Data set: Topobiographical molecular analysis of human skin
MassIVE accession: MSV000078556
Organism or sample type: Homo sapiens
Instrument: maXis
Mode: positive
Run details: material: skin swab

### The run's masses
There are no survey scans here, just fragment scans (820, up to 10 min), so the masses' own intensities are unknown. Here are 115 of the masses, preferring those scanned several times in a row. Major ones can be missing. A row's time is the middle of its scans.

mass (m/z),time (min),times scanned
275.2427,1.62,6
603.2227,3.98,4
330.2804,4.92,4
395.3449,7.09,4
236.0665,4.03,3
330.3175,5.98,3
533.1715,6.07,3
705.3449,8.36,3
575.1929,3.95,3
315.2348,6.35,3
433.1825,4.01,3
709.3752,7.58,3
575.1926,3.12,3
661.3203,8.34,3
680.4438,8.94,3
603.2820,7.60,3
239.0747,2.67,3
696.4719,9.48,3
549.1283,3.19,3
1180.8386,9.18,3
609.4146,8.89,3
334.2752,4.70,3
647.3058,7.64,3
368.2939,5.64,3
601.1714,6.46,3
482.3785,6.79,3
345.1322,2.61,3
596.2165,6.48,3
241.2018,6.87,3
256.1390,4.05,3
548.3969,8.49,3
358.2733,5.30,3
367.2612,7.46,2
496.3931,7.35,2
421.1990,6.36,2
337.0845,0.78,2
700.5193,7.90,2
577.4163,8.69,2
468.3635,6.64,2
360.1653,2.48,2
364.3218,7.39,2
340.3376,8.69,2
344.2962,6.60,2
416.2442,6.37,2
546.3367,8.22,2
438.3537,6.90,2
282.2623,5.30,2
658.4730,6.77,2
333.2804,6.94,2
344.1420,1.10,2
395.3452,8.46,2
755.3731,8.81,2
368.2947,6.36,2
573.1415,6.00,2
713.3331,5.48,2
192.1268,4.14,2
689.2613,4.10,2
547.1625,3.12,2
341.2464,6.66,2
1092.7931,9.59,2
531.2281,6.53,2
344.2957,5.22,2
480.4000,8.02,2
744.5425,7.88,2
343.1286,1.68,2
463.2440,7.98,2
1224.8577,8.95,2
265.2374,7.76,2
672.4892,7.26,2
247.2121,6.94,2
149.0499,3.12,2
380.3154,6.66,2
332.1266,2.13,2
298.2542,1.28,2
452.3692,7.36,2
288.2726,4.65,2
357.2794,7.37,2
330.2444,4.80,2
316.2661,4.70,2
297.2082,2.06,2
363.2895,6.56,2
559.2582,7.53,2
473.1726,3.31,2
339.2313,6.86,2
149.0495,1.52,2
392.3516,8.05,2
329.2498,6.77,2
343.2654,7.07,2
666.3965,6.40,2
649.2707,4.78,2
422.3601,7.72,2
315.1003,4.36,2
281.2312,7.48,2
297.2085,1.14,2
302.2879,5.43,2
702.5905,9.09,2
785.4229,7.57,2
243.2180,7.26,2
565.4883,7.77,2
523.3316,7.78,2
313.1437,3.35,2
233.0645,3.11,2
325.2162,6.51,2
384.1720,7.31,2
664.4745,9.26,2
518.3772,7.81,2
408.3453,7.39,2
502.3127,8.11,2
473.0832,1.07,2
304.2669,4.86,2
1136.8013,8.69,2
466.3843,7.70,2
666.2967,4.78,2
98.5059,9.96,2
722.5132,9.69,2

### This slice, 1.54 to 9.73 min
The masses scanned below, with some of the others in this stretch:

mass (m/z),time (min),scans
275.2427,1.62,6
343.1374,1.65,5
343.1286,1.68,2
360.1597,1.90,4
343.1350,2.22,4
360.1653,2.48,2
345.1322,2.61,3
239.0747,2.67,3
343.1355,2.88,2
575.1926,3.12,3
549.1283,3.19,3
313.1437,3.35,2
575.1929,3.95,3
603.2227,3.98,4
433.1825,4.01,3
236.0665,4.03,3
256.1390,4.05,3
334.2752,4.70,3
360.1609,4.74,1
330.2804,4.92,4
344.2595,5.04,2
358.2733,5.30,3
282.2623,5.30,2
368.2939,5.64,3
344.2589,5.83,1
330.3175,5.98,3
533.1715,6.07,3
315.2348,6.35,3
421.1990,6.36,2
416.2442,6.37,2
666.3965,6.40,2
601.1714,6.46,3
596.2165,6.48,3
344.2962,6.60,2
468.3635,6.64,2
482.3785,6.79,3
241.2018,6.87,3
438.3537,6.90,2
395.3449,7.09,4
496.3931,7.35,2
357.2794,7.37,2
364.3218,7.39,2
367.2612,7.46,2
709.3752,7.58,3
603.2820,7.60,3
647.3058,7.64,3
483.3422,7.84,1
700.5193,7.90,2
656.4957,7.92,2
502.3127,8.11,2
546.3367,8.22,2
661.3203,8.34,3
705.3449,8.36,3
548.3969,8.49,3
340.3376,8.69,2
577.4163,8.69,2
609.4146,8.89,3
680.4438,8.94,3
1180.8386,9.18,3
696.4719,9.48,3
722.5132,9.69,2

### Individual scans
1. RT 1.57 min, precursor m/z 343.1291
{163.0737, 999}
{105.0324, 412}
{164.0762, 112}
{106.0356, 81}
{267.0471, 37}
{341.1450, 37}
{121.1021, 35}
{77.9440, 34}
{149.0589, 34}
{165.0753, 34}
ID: Ion formula probably C13H24N2NaO5S+. The call may need more than this one scan.

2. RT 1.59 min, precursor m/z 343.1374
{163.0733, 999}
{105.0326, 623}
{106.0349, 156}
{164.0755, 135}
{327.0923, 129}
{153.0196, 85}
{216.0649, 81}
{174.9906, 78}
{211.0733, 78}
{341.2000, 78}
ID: Ion formula probably C16H23O8+. This ion alone may not settle the call.
Assigned peaks:
105.0326 C7H5O+
163.0733 C10H11O2+ loss of C6H12O6
211.0733 C14H11O2+

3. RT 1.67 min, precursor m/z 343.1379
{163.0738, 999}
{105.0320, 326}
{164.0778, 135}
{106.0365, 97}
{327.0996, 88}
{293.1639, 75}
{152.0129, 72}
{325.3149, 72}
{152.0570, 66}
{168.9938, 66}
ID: Ion formula probably C16H23O8+. This ion alone may not settle the call.
Assigned peaks:
105.0320 C7H5O+
163.0738 C10H11O2+ loss of C6H12O6

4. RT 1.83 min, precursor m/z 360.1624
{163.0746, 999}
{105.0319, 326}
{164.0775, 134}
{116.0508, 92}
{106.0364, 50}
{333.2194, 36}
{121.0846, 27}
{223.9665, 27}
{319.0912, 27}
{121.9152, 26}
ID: C16H26NO8+; most likely C16H22O8 as [M+NH4]+. No structure assigned. A better scan would help confirm this.
Assigned peaks:
105.0319 C7H5O+
163.0746 C10H11O2+ loss of C6H15NO6

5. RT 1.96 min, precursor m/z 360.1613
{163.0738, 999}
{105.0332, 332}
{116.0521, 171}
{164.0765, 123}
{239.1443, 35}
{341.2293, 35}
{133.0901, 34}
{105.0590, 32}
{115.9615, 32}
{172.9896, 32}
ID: Ion formula probably C16H26NO8+. A better scan would help confirm this.
Assigned peaks:
105.0332 C7H5O+
163.0738 C10H11O2+ loss of C6H15NO6

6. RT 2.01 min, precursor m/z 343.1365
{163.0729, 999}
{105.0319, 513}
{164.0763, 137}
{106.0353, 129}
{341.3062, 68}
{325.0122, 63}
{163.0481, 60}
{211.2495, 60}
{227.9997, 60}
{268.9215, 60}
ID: Ion formula probably C16H23O8+. This ion alone may not settle the call.
Assigned peaks:
105.0319 C7H5O+
163.0729 C10H11O2+ loss of C6H12O6

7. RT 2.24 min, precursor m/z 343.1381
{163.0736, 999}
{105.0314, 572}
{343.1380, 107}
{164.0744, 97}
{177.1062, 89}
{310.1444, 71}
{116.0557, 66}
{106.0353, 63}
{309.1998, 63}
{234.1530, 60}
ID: Ion formula probably C16H23O8+. This ion alone may not settle the call.
Assigned peaks:
105.0314 C7H5O+
163.0736 C10H11O2+ loss of C6H12O6
343.1380 C16H23O8+ precursor

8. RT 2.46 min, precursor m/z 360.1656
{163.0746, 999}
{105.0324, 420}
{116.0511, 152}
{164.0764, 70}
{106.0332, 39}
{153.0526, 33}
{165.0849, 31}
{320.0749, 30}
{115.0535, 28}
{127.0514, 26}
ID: C16H26NO8+; most likely C16H22O8 as [M+NH4]+. No structure assigned. A better scan would help confirm this.
Assigned peaks:
105.0324 C7H5O+
163.0746 C10H11O2+ loss of C6H15NO6

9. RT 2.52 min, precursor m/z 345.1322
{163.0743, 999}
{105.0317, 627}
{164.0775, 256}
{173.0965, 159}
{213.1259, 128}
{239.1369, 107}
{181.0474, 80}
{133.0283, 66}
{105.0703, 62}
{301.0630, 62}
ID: Ion formula probably C19H21O6+. A better scan would help confirm this.
Assigned peaks:
105.0317 C7H5O+
105.0703 C8H9+
133.0283 C8H5O2+
163.0743 C10H11O2+ loss of C9H10O4
173.0965 C12H13O+ loss of C7H8O5
181.0474 C9H9O4+ loss of C10H12O2
213.1259 C15H17O+ loss of C4H4O5

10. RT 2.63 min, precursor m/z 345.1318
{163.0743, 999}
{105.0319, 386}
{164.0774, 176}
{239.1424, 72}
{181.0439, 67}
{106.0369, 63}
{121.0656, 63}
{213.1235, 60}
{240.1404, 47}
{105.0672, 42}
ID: Ion formula probably C19H21O6+. A better scan would help confirm this.
Assigned peaks:
105.0319 C7H5O+
121.0656 C8H9O+
163.0743 C10H11O2+ loss of C9H10O4
239.1424 C17H19O+ loss of C2H2O5

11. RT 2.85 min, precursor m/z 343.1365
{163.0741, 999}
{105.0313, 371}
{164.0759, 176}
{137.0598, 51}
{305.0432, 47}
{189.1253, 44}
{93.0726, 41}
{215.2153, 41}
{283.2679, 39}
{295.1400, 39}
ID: Ion formula probably C17H19N4O4+. A better scan would help confirm this.
Assigned peaks:
137.0598 C8H9O2+
163.0741 C10H11O2+ loss of C7H8N4O2
189.1253 C13H17O+ loss of C4H2N4O3

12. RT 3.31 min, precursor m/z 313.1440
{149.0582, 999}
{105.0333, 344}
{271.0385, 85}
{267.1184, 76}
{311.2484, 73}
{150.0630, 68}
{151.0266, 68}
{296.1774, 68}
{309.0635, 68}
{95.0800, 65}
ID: Ion formula probably C19H21O4+. A better scan would help confirm this.
Assigned peaks:
105.0333 C7H5O+
149.0582 C9H9O2+ loss of C10H12O2

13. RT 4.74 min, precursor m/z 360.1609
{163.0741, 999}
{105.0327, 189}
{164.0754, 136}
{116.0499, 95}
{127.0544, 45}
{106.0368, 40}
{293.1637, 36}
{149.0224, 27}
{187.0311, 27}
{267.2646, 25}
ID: Ion formula probably C16H26NO8+. A better scan would help confirm this.
Assigned peaks:
105.0327 C7H5O+
127.0544 C10H7+
163.0741 C10H11O2+ loss of C6H15NO6

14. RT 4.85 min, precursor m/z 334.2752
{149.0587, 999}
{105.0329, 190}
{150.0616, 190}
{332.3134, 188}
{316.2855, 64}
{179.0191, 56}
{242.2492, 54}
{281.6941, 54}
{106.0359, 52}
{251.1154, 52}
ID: Ion formula probably C21H36NO2+.
Assigned peaks:
105.0329 C7H5O+
149.0587 C9H9O2+ loss of C12H27N
242.2492 C15H32NO+ loss of C6H4O

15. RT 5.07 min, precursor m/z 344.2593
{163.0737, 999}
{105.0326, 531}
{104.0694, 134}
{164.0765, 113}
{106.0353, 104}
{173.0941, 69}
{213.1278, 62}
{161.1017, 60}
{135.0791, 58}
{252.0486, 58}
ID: Ion formula probably C22H34NO2+.
Assigned peaks:
104.0694 C4H10NO2+
105.0326 C7H5O+
135.0791 C9H11O+
163.0737 C10H11O2+ loss of C12H23N
173.0941 C12H13O+ loss of C10H21NO
213.1278 C15H17O+ loss of C7H17NO

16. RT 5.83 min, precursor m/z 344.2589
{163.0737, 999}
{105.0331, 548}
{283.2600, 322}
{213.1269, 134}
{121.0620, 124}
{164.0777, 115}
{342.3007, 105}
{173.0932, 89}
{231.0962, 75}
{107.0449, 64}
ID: Ion formula probably C22H34NO2+.
Assigned peaks:
105.0331 C7H5O+
163.0737 C10H11O2+ loss of C12H23N
173.0932 C12H13O+ loss of C10H21NO
213.1269 C15H17O+ loss of C7H17NO

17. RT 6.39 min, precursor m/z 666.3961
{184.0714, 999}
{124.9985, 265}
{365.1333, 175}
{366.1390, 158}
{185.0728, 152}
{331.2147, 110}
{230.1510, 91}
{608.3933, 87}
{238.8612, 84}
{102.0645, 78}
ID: Likely the lipid PC 24:2;O3 (C32H60NO11P, [M+H]+). A better scan would help confirm this.
Assigned peaks:
124.9985 C2H6O4P+
184.0714 C5H15NO4P+
230.1510 C15H20NO+

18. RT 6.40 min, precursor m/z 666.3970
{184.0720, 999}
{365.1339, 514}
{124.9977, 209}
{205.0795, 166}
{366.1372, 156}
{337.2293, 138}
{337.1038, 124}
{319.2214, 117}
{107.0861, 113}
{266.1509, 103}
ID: A weak lead: PC 24:2;O3, C32H60NO11P, [M+H]+.
Assigned peaks:
107.0861 C8H11+
124.9977 C2H6O4P+
184.0720 C5H15NO4P+
319.2214 C20H31O3+

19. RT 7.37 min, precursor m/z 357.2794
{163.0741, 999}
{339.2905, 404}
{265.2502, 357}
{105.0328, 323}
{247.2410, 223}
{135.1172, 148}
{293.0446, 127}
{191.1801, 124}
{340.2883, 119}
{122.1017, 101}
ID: Ion formula probably C24H37O2+.
Candidates for C24H38O3 [M+H-H2O]+, with the chance of each:
Canbisol, CCCCCCC(C)(C)c1cc(O)c2c(c1)OC(C)(C)C1CCC(O)CC21 (14%)
something else (86%)
Assigned peaks:
105.0328 C7H5O+
135.1172 C10H15+
163.0741 C10H11O2+ loss of C14H26
191.1801 C14H23+ loss of C10H14O2
247.2410 C18H31+ loss of C6H6O2
265.2502 C18H33O+ loss of C6H4O

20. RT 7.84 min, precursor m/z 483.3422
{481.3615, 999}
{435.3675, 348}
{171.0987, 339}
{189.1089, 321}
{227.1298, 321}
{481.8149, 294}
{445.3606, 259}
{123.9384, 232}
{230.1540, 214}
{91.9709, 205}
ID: Ion formula probably C26H47N2O6+. This ion alone may not settle the call.

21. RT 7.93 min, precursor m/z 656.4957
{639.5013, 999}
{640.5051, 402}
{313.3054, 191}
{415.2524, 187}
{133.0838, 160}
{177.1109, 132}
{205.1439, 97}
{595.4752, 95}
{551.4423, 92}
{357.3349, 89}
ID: Ion formula probably C33H70NO11+. The call may need more than this one scan.

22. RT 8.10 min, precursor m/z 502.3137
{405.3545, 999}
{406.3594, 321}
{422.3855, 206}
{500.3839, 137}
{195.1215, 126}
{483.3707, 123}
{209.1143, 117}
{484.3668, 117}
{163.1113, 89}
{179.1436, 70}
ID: The ion is C27H45NNaO6+. This ion alone may not settle the call. Some main peaks are unassigned, so the spectrum may be mixed.

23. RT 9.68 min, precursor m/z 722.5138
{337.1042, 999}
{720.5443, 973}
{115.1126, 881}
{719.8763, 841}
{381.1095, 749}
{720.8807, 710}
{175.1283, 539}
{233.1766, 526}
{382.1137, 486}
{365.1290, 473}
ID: Ion formula probably C41H73NO7P+.

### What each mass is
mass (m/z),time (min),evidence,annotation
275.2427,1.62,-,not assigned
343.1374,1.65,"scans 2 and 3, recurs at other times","tentatively C16H23O8+ (perhaps background, or a peak's tail)"
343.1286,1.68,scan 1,tentatively C13H24N2NaO5S+
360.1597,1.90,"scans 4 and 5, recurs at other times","probably C16H22O8 [M+NH4]+ (perhaps background, or a peak's tail)"
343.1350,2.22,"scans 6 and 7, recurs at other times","tentatively C16H23O8+ (perhaps background, or a peak's tail)"
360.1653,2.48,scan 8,probably C16H22O8 [M+NH4]+
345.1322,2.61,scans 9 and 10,tentatively C19H21O6+
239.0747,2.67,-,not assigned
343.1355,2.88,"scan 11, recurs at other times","tentatively C17H19N4O4+ (perhaps background, or a peak's tail)"
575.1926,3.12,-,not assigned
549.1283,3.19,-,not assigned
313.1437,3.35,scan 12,tentatively C19H21O4+
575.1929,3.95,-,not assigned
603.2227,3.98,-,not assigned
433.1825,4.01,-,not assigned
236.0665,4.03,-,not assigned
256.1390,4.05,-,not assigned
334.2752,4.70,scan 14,tentatively C21H36NO2+
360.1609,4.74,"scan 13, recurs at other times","tentatively C16H26NO8+ (perhaps background, or a peak's tail)"
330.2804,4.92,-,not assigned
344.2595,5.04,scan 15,tentatively C22H34NO2+
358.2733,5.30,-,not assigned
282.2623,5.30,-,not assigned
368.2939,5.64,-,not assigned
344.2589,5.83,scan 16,tentatively C22H34NO2+
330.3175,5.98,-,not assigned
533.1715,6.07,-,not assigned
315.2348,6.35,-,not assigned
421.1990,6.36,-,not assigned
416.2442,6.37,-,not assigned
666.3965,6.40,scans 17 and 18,"likely PC 24:2;O3, C32H60NO11P [M+H]+"
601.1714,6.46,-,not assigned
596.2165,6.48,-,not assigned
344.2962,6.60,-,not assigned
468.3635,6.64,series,"likely an ethoxylated polymer, one of a series with steps of C2H4O"
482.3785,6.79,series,"likely an ethoxylated polymer, one of a series with steps of C2H4O"
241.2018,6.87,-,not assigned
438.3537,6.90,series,"likely an ethoxylated polymer, one of a series with steps of C2H4O"
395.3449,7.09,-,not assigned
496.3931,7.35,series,"likely an ethoxylated polymer, one of a series with steps of C2H4O"
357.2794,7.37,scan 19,tentatively C24H37O2+
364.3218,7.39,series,"likely an ethoxylated polymer, one of a series with steps of C2H4O"
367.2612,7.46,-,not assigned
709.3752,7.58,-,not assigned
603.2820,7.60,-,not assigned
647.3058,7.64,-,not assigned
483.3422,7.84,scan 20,tentatively C26H47N2O6+
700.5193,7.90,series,"likely an ethoxylated polymer, one of a series with steps of C2H4O"
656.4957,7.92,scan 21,"tentatively C33H70NO11+, in a PEG-type series, so probably a contaminant"
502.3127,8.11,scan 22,probably C27H45NNaO6+ (the spectrum may be mixed)
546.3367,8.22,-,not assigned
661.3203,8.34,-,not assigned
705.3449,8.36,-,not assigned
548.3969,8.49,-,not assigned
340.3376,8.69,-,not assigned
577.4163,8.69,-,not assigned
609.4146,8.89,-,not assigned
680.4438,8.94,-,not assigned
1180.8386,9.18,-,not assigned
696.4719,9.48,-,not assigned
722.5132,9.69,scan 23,tentatively C41H73NO7P+